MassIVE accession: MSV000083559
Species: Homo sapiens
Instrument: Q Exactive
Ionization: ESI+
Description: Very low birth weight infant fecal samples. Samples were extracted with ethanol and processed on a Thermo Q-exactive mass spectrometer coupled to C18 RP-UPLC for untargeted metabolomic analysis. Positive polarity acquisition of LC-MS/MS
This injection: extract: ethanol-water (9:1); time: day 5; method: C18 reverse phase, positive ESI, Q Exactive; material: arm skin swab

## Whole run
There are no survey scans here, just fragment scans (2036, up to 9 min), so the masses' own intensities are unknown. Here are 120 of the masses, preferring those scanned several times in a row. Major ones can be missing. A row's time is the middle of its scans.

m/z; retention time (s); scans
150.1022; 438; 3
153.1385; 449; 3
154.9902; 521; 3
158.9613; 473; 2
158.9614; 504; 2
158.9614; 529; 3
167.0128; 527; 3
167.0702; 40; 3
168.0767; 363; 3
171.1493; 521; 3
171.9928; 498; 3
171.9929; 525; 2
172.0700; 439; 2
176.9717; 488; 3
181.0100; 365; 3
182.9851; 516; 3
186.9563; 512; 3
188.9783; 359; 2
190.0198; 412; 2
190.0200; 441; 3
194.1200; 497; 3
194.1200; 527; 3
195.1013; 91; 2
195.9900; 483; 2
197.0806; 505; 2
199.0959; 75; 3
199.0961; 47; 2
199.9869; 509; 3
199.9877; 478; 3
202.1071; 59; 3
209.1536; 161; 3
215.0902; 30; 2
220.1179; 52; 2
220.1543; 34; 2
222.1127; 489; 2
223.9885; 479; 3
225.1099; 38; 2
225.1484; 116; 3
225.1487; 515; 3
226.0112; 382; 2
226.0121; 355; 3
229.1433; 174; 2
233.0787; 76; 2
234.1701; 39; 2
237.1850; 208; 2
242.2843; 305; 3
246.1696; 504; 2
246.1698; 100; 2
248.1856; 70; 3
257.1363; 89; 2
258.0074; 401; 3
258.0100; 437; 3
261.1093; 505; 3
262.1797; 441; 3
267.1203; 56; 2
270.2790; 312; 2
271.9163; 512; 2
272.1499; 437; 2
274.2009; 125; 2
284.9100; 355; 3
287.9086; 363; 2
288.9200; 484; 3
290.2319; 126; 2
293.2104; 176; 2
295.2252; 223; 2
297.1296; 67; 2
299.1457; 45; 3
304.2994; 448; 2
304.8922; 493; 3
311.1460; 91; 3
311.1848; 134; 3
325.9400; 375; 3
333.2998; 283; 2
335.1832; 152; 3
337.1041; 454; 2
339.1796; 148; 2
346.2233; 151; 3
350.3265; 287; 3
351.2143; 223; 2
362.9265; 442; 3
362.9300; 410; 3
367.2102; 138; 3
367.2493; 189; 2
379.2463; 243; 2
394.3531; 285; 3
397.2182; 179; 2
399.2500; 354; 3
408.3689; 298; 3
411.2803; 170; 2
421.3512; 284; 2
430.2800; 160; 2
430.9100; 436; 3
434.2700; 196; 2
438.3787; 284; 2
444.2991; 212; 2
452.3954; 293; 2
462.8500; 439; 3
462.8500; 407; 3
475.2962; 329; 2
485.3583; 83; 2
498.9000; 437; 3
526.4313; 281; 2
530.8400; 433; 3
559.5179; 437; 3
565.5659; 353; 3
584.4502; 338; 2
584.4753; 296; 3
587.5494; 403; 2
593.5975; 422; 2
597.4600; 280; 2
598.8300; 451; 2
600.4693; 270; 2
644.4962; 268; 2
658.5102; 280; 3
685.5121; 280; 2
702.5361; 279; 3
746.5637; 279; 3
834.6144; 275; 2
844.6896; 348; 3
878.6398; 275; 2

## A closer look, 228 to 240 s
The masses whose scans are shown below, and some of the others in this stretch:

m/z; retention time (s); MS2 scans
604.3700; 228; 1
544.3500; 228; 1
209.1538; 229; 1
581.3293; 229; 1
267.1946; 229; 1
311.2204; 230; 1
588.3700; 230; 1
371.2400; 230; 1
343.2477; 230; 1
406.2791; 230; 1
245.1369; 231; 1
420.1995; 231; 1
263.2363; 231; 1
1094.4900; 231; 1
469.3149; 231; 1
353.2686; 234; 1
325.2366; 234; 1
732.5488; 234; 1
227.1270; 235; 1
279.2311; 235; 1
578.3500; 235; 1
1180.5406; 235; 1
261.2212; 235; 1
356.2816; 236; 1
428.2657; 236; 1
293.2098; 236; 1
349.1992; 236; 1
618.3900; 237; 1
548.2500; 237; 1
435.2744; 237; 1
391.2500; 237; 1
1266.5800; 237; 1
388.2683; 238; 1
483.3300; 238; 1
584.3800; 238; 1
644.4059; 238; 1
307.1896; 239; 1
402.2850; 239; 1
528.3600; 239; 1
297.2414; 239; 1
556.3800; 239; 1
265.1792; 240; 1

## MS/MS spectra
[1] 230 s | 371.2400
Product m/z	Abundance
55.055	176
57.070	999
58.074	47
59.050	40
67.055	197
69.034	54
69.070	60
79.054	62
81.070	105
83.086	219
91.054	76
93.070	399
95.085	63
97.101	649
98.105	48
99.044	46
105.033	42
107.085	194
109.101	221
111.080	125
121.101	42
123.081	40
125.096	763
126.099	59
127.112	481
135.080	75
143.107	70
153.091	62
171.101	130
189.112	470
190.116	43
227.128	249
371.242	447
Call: Ion formula probably C20H35O6+. Estimated probability 0.88.
Fragment ions:
- m/z 371.242 C20H35O6+ precursor
- m/z 227.128 C12H19O4+
- m/z 189.112 C9H17O4+
- m/z 171.101 C9H15O3+
- m/z 153.091 C9H13O2+
- m/z 143.107 C8H15O2+
- m/z 135.080 C9H11O+
- m/z 127.112 C8H15O+
- m/z 111.080 C7H11O+
- m/z 109.101 C8H13+
- m/z 107.085 C8H11+
- m/z 105.033 C7H5O+
- m/z 99.044 C5H7O2+
- m/z 97.101 C7H13+
- m/z 95.085 C7H11+
- m/z 93.070 C7H9+
- m/z 91.054 C7H7+
- m/z 83.086 C6H11+
- m/z 81.070 C6H9+
- m/z 79.054 C6H7+
- m/z 69.070 C5H9+
- m/z 69.034 C4H5O+
- m/z 67.055 C5H7+
- m/z 59.050 C3H7O+
- m/z 57.070 C4H9+
- m/z 55.055 C4H7+

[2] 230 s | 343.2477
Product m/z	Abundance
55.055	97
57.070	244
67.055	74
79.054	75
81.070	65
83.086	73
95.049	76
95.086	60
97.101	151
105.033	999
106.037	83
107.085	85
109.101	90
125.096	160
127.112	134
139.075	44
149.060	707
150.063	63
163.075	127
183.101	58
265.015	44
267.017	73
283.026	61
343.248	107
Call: C19H35O5+; most likely C19H34O5 as [M+H]+. No structure assigned. A better scan would help confirm this. Estimated probability 0.70.
Fragment ions:
- m/z 343.248 C19H35O5+ precursor
- m/z 183.101 C10H15O3+
- m/z 163.075 C10H11O2+
- m/z 149.060 C9H9O2+
- m/z 139.075 C8H11O2+
- m/z 127.112 C8H15O+
- m/z 109.101 C8H13+
- m/z 107.085 C8H11+
- m/z 105.033 C7H5O+
- m/z 97.101 C7H13+
- m/z 95.086 C7H11+
- m/z 95.049 C6H7O+
- m/z 83.086 C6H11+
- m/z 81.070 C6H9+
- m/z 79.054 C6H7+
- m/z 67.055 C5H7+
- m/z 57.070 C4H9+
- m/z 55.055 C4H7+

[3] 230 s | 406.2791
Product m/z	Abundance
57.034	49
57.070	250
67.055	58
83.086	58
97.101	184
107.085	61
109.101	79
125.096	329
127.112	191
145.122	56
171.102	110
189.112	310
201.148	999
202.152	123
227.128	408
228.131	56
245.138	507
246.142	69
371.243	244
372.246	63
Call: Ion formula probably C20H40NO7+.
Fragment ions:
- m/z 371.243 C20H35O6+ (loss of H2O + NH3)
- m/z 245.138 C12H21O5+
- m/z 201.148 C11H21O3+
- m/z 189.112 C9H17O4+
- m/z 171.102 C9H15O3+
- m/z 145.122 C8H17O2+
- m/z 127.112 C8H15O+
- m/z 109.101 C8H13+
- m/z 107.085 C8H11+
- m/z 97.101 C7H13+
- m/z 83.086 C6H11+
- m/z 67.055 C5H7+
- m/z 57.070 C4H9+
- m/z 57.034 C3H5O+

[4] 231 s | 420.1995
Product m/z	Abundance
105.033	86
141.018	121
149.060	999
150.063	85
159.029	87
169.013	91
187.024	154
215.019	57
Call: [M+NH4]+ of C22H26O7, probably 2-[2-[2-(2-benzoyloxyethoxy)ethoxy]ethoxy]ethyl benzoate, O=C(OCCOCCOCCOCCOC(=O)c1ccccc1)c1ccccc1. Estimated probability 0.74. Class: Benzene and substituted derivatives.
Fragment ions:
- m/z 215.019 C8H7O7+
- m/z 187.024 C7H7O6+
- m/z 169.013 C7H5O5+
- m/z 159.029 C6H7O5+
- m/z 149.060 C9H9O2+ (piece *CCOC(=O)c1ccccc1)
- m/z 141.018 C6H5O4+
- m/z 105.033 C7H5O+ benzoyl
Possible structures for C22H26O7 [M+NH4]+ (probability):
- 2-[2-[2-(2-benzoyloxyethoxy)ethoxy]ethoxy]ethyl benzoate, O=C(OCCOCCOCCOCCOC(=O)c1ccccc1)c1ccccc1 0.74
- not listed 0.26

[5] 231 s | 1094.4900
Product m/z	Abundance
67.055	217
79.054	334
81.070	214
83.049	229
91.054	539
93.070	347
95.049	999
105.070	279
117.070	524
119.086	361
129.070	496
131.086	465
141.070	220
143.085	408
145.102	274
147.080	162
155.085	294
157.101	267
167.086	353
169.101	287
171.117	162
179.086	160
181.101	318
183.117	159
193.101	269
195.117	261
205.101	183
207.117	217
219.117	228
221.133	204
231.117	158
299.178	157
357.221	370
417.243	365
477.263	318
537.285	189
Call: Low-mass fragments fit 171.117 C13H15+, 169.101 C13H13+, 157.101 C12H13+, 155.085 C12H11+, 145.102 C11H13+, 143.085 C11H11+, 141.070 C11H9+, 131.086 C10H11+, 129.070 C10H9+, 119.086 C9H11+, 117.070 C9H9+, 105.070 C8H9+, 93.070 C7H9+, 91.054 C7H7+, 81.070 C6H9+, 79.054 C6H7+, 67.055 C5H7+. No formula scored well. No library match.

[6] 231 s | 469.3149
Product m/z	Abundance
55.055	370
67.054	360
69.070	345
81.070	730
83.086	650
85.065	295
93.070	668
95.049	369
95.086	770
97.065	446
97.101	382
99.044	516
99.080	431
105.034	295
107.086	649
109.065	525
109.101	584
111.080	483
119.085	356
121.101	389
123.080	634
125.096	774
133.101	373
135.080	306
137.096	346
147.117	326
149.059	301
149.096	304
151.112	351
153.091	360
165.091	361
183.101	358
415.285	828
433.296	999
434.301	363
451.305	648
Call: Mass differences fit H2O to 451.305, 2 H2O to 433.296, 3 H2O to 415.285. Candidate ion formulas, none certain: C26H45O7+ 0.88. Assuming C26H45O7+: fragments: 451.305 C26H43O6+, 433.296 C26H41O5+, 415.285 C26H39O4+, 183.101 C10H15O3+, 165.091 C10H13O2+, 153.091 C9H13O2+, 151.112 C10H15O+, 149.096 C10H13O+, 149.059 C9H9O2+, 147.117 C11H15+, 137.096 C9H13O+, 135.080 C9H11O+, 133.101 C10H13+, 119.085 C9H11+, 111.080 C7H11O+, 109.101 C8H13+, 109.065 C7H9O+, 107.086 C8H11+, 105.034 C7H5O+, 99.080 C6H11O+, 99.044 C5H7O2+, 97.101 C7H13+, 97.065 C6H9O+, 95.086 C7H11+, 95.049 C6H7O+, 93.070 C7H9+, 85.065 C5H9O+, 83.086 C6H11+, 81.070 C6H9+, 69.070 C5H9+, 67.054 C5H7+, 55.055 C4H7+. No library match. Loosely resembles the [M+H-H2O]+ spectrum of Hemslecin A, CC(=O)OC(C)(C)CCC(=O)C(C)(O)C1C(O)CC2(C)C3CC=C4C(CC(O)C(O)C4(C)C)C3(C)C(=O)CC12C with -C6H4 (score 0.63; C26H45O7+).

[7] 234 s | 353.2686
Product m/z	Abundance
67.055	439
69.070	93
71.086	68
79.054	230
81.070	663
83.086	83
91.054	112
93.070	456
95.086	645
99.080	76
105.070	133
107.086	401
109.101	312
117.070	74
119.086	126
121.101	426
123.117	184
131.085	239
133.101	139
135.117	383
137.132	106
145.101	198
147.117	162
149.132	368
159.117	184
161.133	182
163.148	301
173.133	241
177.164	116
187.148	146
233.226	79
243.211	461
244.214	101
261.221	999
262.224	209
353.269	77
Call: A weak lead: MG 18:3, C21H36O4, [M+H]+. Estimated probability 0.57.
Fragment ions:
- m/z 353.269 C21H37O4+ precursor
- m/z 261.221 C18H29O+ (loss of C3H8O3)
- m/z 243.211 C18H27+
- m/z 233.226 C17H29+
- m/z 187.148 C14H19+
- m/z 177.164 C13H21+
- m/z 173.133 C13H17+
- m/z 163.148 C12H19+
- m/z 161.133 C12H17+
- m/z 159.117 C12H15+
- m/z 149.132 C11H17+
- m/z 147.117 C11H15+
- m/z 145.101 C11H13+
- m/z 137.132 C10H17+
- m/z 135.117 C10H15+
- m/z 133.101 C10H13+
- m/z 131.085 C10H11+
- m/z 123.117 C9H15+
- m/z 119.086 C9H11+
- m/z 117.070 C9H9+
- m/z 109.101 C8H13+
- m/z 107.086 C8H11+
- m/z 105.070 C8H9+
- m/z 99.080 C6H11O+
- m/z 95.086 C7H11+
- m/z 93.070 C7H9+
- m/z 91.054 C7H7+
- m/z 83.086 C6H11+
- m/z 81.070 C6H9+
- m/z 79.054 C6H7+
- m/z 71.086 C5H11+
- m/z 69.070 C5H9+
- m/z 67.055 C5H7+

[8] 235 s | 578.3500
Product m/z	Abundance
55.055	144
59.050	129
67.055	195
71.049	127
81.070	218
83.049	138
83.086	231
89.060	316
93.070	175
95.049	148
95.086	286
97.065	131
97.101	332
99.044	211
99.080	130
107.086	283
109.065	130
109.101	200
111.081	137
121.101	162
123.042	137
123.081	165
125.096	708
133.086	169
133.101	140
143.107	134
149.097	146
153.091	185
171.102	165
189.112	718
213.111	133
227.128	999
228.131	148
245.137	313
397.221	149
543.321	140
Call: Ion formula probably C28H52NO11+. Estimated probability 0.57.
Fragment ions:
- m/z 245.137 C12H21O5+
- m/z 227.128 C12H19O4+
- m/z 213.111 C11H17O4+
- m/z 189.112 C9H17O4+
- m/z 171.102 C9H15O3+
- m/z 153.091 C9H13O2+
- m/z 149.097 C10H13O+
- m/z 143.107 C8H15O2+
- m/z 133.101 C10H13+
- m/z 133.086 C6H13O3+
- m/z 111.081 C7H11O+
- m/z 109.101 C8H13+
- m/z 109.065 C7H9O+
- m/z 107.086 C8H11+
- m/z 99.080 C6H11O+
- m/z 99.044 C5H7O2+
- m/z 97.101 C7H13+
- m/z 97.065 C6H9O+
- m/z 95.086 C7H11+
- m/z 95.049 C6H7O+
- m/z 93.070 C7H9+
- m/z 89.060 C4H9O2+
- m/z 83.086 C6H11+
- m/z 83.049 C5H7O+
- m/z 81.070 C6H9+
- m/z 71.049 C4H7O+
- m/z 67.055 C5H7+
- m/z 59.050 C3H7O+
- m/z 55.055 C4H7+

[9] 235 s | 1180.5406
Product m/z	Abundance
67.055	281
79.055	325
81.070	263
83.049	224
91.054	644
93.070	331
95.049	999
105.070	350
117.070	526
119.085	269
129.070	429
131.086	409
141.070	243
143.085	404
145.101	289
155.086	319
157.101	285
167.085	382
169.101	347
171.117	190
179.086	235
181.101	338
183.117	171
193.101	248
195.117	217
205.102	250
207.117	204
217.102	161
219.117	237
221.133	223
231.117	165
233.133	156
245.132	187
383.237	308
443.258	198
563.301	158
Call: Low-mass fragments fit 171.117 C13H15+, 169.101 C13H13+, 157.101 C12H13+, 155.086 C12H11+, 145.101 C11H13+, 143.085 C11H11+, 141.070 C11H9+, 131.086 C10H11+, 129.070 C10H9+, 119.085 C9H11+, 117.070 C9H9+, 105.070 C8H9+, 93.070 C7H9+, 91.054 C7H7+, 83.049 C5H7O+, 81.070 C6H9+, 79.055 C6H7+, 67.055 C5H7+. No formula scored well. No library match.

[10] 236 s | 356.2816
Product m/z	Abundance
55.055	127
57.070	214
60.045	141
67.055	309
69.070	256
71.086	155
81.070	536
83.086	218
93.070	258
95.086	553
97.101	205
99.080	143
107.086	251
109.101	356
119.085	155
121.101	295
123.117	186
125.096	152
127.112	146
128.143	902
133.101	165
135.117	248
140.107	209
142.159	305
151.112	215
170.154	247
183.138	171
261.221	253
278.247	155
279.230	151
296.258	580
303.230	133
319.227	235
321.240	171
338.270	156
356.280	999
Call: Ion formula probably C20H38NO4+. Estimated probability 0.80.
Fragment ions:
- m/z 356.280 C20H38NO4+ precursor
- m/z 338.270 C20H36NO3+ (loss of H2O)
- m/z 303.230 C20H31O2+ (loss of 2 H2O + NH3)
- m/z 296.258 C18H34NO2+ (loss of C2H4O2)
- m/z 278.247 C18H32NO+ (loss of C2H6O3)
- m/z 261.221 C18H29O+
- m/z 183.138 C11H19O2+
- m/z 170.154 C10H20NO+
- m/z 151.112 C10H15O+
- m/z 142.159 C9H20N+
- m/z 140.107 C8H14NO+
- m/z 135.117 C10H15+
- m/z 133.101 C10H13+
- m/z 128.143 C8H18N+
- m/z 127.112 C8H15O+
- m/z 123.117 C9H15+
- m/z 119.085 C9H11+
- m/z 109.101 C8H13+
- m/z 107.086 C8H11+
- m/z 99.080 C6H11O+
- m/z 97.101 C7H13+
- m/z 95.086 C7H11+
- m/z 93.070 C7H9+
- m/z 83.086 C6H11+
- m/z 81.070 C6H9+
- m/z 71.086 C5H11+
- m/z 69.070 C5H9+
- m/z 67.055 C5H7+
- m/z 60.045 C2H6NO+
- m/z 57.070 C4H9+
- m/z 55.055 C4H7+

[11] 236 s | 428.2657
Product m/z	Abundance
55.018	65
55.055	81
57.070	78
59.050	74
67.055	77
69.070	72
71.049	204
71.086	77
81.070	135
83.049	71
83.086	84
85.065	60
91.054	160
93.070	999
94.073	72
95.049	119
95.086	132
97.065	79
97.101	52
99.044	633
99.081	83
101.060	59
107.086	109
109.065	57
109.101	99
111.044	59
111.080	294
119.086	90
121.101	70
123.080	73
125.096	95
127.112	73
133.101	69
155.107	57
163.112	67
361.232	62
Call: C22H38NO7+; most likely C22H34O7 as [M+NH4]+. No structure assigned. Estimated probability 0.81.
Fragment ions:
- m/z 163.112 C11H15O+
- m/z 155.107 C9H15O2+
- m/z 133.101 C10H13+
- m/z 127.112 C8H15O+
- m/z 119.086 C9H11+
- m/z 111.080 C7H11O+
- m/z 111.044 C6H7O2+
- m/z 109.101 C8H13+
- m/z 109.065 C7H9O+
- m/z 107.086 C8H11+
- m/z 101.060 C5H9O2+
- m/z 99.081 C6H11O+
- m/z 99.044 C5H7O2+
- m/z 97.101 C7H13+
- m/z 97.065 C6H9O+
- m/z 95.086 C7H11+
- m/z 95.049 C6H7O+
- m/z 93.070 C7H9+
- m/z 91.054 C7H7+
- m/z 85.065 C5H9O+
- m/z 83.086 C6H11+
- m/z 83.049 C5H7O+
- m/z 81.070 C6H9+
- m/z 71.086 C5H11+
- m/z 71.049 C4H7O+
- m/z 69.070 C5H9+
- m/z 67.055 C5H7+
- m/z 59.050 C3H7O+
- m/z 57.070 C4H9+
- m/z 55.055 C4H7+
- m/z 55.018 C3H3O+

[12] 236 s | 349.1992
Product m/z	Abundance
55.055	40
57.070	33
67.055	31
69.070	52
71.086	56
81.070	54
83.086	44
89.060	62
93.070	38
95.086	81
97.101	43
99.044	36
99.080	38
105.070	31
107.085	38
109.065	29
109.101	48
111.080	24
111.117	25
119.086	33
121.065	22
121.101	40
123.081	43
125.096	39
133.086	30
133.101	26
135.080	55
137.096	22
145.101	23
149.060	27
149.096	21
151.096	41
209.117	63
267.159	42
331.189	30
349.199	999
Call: Composition C20H29O5+; not identified further. A better scan would help confirm this. Estimated probability 0.93.
Fragment ions:
- m/z 349.199 C20H29O5+ precursor
- m/z 331.189 C20H27O4+ (loss of H2O)
- m/z 267.159 C15H23O4+ (loss of C5H6O)
- m/z 209.117 C12H17O3+
- m/z 151.096 C6H15O4+
- m/z 149.096 C10H13O+
- m/z 149.060 C9H9O2+
- m/z 145.101 C11H13+
- m/z 137.096 C9H13O+
- m/z 135.080 C9H11O+
- m/z 133.101 C10H13+
- m/z 121.065 C8H9O+
- m/z 119.086 C9H11+
- m/z 111.117 C8H15+
- m/z 111.080 C7H11O+
- m/z 109.101 C8H13+
- m/z 109.065 C7H9O+
- m/z 107.085 C8H11+
- m/z 105.070 C8H9+
- m/z 99.080 C6H11O+
- m/z 99.044 C5H7O2+
- m/z 97.101 C7H13+
- m/z 95.086 C7H11+
- m/z 93.070 C7H9+
- m/z 83.086 C6H11+
- m/z 81.070 C6H9+
- m/z 71.086 C5H11+
- m/z 69.070 C5H9+
- m/z 67.055 C5H7+
- m/z 57.070 C4H9+
- m/z 55.055 C4H7+

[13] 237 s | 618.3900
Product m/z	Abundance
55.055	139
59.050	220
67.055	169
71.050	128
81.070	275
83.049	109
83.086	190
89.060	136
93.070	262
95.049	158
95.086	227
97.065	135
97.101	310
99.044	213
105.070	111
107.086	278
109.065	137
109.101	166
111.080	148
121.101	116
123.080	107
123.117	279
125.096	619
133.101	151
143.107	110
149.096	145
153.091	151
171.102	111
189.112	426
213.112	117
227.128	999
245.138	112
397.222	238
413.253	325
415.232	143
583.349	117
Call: Low-mass fragments fit 133.101 C10H13+, 123.117 C9H15+, 109.101 C8H13+, 107.086 C8H11+, 105.070 C8H9+, 97.101 C7H13+, 95.086 C7H11+, 93.070 C7H9+, 89.060 C4H9O2+, 83.086 C6H11+, 81.070 C6H9+, 71.050 C4H7O+, 67.055 C5H7+, 59.050 C3H7O+, 55.055 C4H7+. No formula scored well. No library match.

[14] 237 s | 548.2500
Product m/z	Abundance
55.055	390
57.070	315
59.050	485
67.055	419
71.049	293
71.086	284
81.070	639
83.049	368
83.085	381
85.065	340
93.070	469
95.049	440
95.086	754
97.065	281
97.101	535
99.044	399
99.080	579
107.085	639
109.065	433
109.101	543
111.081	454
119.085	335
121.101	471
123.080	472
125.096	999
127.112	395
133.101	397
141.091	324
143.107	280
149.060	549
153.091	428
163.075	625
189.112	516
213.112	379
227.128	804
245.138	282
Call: Low-mass fragments fit 133.101 C10H13+, 119.085 C9H11+, 111.081 C7H11O+, 109.101 C8H13+, 107.085 C8H11+, 97.101 C7H13+, 95.086 C7H11+, 93.070 C7H9+, 83.085 C6H11+, 81.070 C6H9+, 71.086 C5H11+, 71.049 C4H7O+, 67.055 C5H7+, 59.050 C3H7O+, 57.070 C4H9+, 55.055 C4H7+. Candidate ion formulas, none certain: C28H38NO10+ 0.24. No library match.

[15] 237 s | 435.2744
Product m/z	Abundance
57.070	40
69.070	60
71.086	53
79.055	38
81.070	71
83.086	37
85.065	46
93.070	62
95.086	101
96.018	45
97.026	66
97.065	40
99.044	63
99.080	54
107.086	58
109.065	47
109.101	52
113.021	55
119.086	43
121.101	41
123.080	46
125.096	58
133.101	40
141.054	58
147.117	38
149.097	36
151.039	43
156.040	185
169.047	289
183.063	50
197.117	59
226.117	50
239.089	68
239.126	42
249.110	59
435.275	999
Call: Low-mass fragments fit 149.097 C10H13O+, 147.117 C11H15+, 133.101 C10H13+, 119.086 C9H11+, 109.101 C8H13+, 107.086 C8H11+, 95.086 C7H11+, 93.070 C7H9+, 83.086 C6H11+, 81.070 C6H9+, 79.055 C6H7+, 71.086 C5H11+, 69.070 C5H9+, 57.070 C4H9+. No formula scored well. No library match.

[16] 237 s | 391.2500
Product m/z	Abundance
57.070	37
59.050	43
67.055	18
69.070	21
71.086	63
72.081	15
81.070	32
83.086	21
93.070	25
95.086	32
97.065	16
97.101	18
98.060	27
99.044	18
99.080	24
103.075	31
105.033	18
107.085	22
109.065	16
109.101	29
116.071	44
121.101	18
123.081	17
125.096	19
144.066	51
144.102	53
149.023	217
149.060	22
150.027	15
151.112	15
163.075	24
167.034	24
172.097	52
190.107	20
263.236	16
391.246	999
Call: Ion formula probably C23H35O5+. A better scan would help confirm this. Estimated probability 0.75.
Fragment ions:
- m/z 391.246 C23H35O5+ precursor
- m/z 263.236 C18H31O+
- m/z 167.034 C8H7O4+
- m/z 163.075 C10H11O2+
- m/z 151.112 C10H15O+
- m/z 149.060 C9H9O2+
- m/z 149.023 C8H5O3+
- m/z 109.101 C8H13+
- m/z 109.065 C7H9O+
- m/z 107.085 C8H11+
- m/z 105.033 C7H5O+
- m/z 103.075 C5H11O2+
- m/z 99.080 C6H11O+
- m/z 99.044 C5H7O2+
- m/z 97.101 C7H13+
- m/z 97.065 C6H9O+
- m/z 95.086 C7H11+
- m/z 93.070 C7H9+
- m/z 83.086 C6H11+
- m/z 81.070 C6H9+
- m/z 71.086 C5H11+
- m/z 69.070 C5H9+
- m/z 67.055 C5H7+
- m/z 59.050 C3H7O+
- m/z 57.070 C4H9+

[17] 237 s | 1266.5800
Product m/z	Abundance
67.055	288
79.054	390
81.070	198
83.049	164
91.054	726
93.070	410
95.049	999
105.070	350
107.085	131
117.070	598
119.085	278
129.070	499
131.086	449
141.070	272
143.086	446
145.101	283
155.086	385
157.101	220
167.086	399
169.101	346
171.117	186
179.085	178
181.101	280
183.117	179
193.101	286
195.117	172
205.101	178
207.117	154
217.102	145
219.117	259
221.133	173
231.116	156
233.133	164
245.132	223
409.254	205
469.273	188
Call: Low-mass fragments fit 171.117 C13H15+, 169.101 C13H13+, 157.101 C12H13+, 155.086 C12H11+, 145.101 C11H13+, 143.086 C11H11+, 141.070 C11H9+, 131.086 C10H11+, 129.070 C10H9+, 119.085 C9H11+, 117.070 C9H9+, 107.085 C8H11+, 105.070 C8H9+, 93.070 C7H9+, 91.054 C7H7+, 81.070 C6H9+, 79.054 C6H7+, 67.055 C5H7+. No formula scored well. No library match.

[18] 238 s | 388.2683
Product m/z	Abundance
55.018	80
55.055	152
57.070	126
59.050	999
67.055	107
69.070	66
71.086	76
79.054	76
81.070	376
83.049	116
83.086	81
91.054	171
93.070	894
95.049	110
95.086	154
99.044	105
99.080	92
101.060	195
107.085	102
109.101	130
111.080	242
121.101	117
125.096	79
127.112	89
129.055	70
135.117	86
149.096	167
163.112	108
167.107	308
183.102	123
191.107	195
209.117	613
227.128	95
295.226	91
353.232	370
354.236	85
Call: C20H38NO6+; most likely C20H34O6 as [M+NH4]+. No structure assigned. Estimated probability 0.82.
Fragment ions:
- m/z 353.232 C20H33O5+ (loss of H2O + NH3)
- m/z 295.226 C18H31O3+ (loss of C2H7NO3)
- m/z 227.128 C12H19O4+
- m/z 209.117 C12H17O3+
- m/z 191.107 C12H15O2+
- m/z 183.102 C10H15O3+
- m/z 167.107 C10H15O2+
- m/z 163.112 C11H15O+
- m/z 149.096 C10H13O+
- m/z 135.117 C10H15+
- m/z 129.055 C6H9O3+
- m/z 127.112 C8H15O+
- m/z 111.080 C7H11O+
- m/z 109.101 C8H13+
- m/z 107.085 C8H11+
- m/z 101.060 C5H9O2+
- m/z 99.080 C6H11O+
- m/z 99.044 C5H7O2+
- m/z 95.086 C7H11+
- m/z 95.049 C6H7O+
- m/z 93.070 C7H9+
- m/z 91.054 C7H7+
- m/z 83.086 C6H11+
- m/z 83.049 C5H7O+
- m/z 81.070 C6H9+
- m/z 79.054 C6H7+
- m/z 71.086 C5H11+
- m/z 69.070 C5H9+
- m/z 67.055 C5H7+
- m/z 59.050 C3H7O+
- m/z 57.070 C4H9+
- m/z 55.055 C4H7+
- m/z 55.018 C3H3O+
Possible structures for C20H34O6 [M+NH4]+ (probability):
- C=C1CC(C)C(O)C(C)C(O)C(C)C(=O)OC(C)C(C)C(O)C(C)C1=O 0.11
- CCC1OC(=O)C(C)C(=O)C(C)C(O)C(C)CCC(=O)C(C)C(O)C1C 0.07
- not listed 0.82

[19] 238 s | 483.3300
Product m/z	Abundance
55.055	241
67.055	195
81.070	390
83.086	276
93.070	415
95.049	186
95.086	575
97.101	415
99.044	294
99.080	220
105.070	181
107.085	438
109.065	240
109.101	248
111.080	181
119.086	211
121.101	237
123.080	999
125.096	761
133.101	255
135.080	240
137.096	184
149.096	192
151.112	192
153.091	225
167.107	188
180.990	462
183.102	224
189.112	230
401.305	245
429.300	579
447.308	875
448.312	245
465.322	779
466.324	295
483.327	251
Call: Ion formula probably C27H47O7+. A better scan would help confirm this. Estimated probability 0.82.
Fragment ions:
- m/z 483.327 C27H47O7+ precursor
- m/z 465.322 C27H45O6+ (loss of H2O)
- m/z 447.308 C27H43O5+ (loss of 2 H2O)
- m/z 429.300 C27H41O4+ (loss of 3 H2O)
- m/z 401.305 C26H41O3+
- m/z 189.112 C9H17O4+
- m/z 183.102 C10H15O3+
- m/z 167.107 C10H15O2+
- m/z 153.091 C9H13O2+
- m/z 151.112 C10H15O+
- m/z 149.096 C10H13O+
- m/z 137.096 C9H13O+
- m/z 135.080 C9H11O+
- m/z 133.101 C10H13+
- m/z 119.086 C9H11+
- m/z 111.080 C7H11O+
- m/z 109.101 C8H13+
- m/z 109.065 C7H9O+
- m/z 107.085 C8H11+
- m/z 105.070 C8H9+
- m/z 99.080 C6H11O+
- m/z 99.044 C5H7O2+
- m/z 97.101 C7H13+
- m/z 95.086 C7H11+
- m/z 95.049 C6H7O+
- m/z 93.070 C7H9+
- m/z 83.086 C6H11+
- m/z 81.070 C6H9+
- m/z 67.055 C5H7+
- m/z 55.055 C4H7+

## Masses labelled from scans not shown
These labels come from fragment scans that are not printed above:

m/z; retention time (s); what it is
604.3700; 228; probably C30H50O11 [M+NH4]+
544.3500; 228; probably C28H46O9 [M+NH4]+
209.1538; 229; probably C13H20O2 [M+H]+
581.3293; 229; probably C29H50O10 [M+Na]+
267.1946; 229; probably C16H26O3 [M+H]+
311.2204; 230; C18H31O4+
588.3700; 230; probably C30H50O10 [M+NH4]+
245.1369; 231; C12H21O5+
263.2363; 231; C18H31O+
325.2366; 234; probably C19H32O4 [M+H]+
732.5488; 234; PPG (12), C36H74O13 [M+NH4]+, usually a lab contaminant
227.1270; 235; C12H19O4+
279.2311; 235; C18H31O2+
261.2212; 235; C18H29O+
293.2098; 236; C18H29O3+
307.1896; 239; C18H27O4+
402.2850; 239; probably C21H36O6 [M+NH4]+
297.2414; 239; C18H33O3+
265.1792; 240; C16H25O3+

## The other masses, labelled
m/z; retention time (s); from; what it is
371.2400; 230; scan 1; tentatively C20H35O6+
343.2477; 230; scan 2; probably C19H34O5 [M+H]+
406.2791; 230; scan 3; tentatively C20H40NO7+
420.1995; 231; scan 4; likely 2-[2-[2-(2-benzoyloxyethoxy)ethoxy]ethoxy]ethyl benzoate, C22H26O7 [M+NH4]+, usually a lab contaminant
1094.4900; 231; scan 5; no label
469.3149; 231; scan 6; no label
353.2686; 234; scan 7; tentatively MG 18:3, C21H36O4 [M+H]+
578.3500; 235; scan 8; tentatively C28H52NO11+
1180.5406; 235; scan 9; no label
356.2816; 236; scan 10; tentatively C20H38NO4+
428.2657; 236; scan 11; probably C22H34O7 [M+NH4]+
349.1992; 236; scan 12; probably C20H29O5+
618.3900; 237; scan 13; no label
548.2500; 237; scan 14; no label
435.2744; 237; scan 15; no label
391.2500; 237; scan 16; tentatively C23H35O5+
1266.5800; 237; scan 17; no label
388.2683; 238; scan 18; probably C20H34O6 [M+NH4]+
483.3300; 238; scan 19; tentatively C27H47O7+
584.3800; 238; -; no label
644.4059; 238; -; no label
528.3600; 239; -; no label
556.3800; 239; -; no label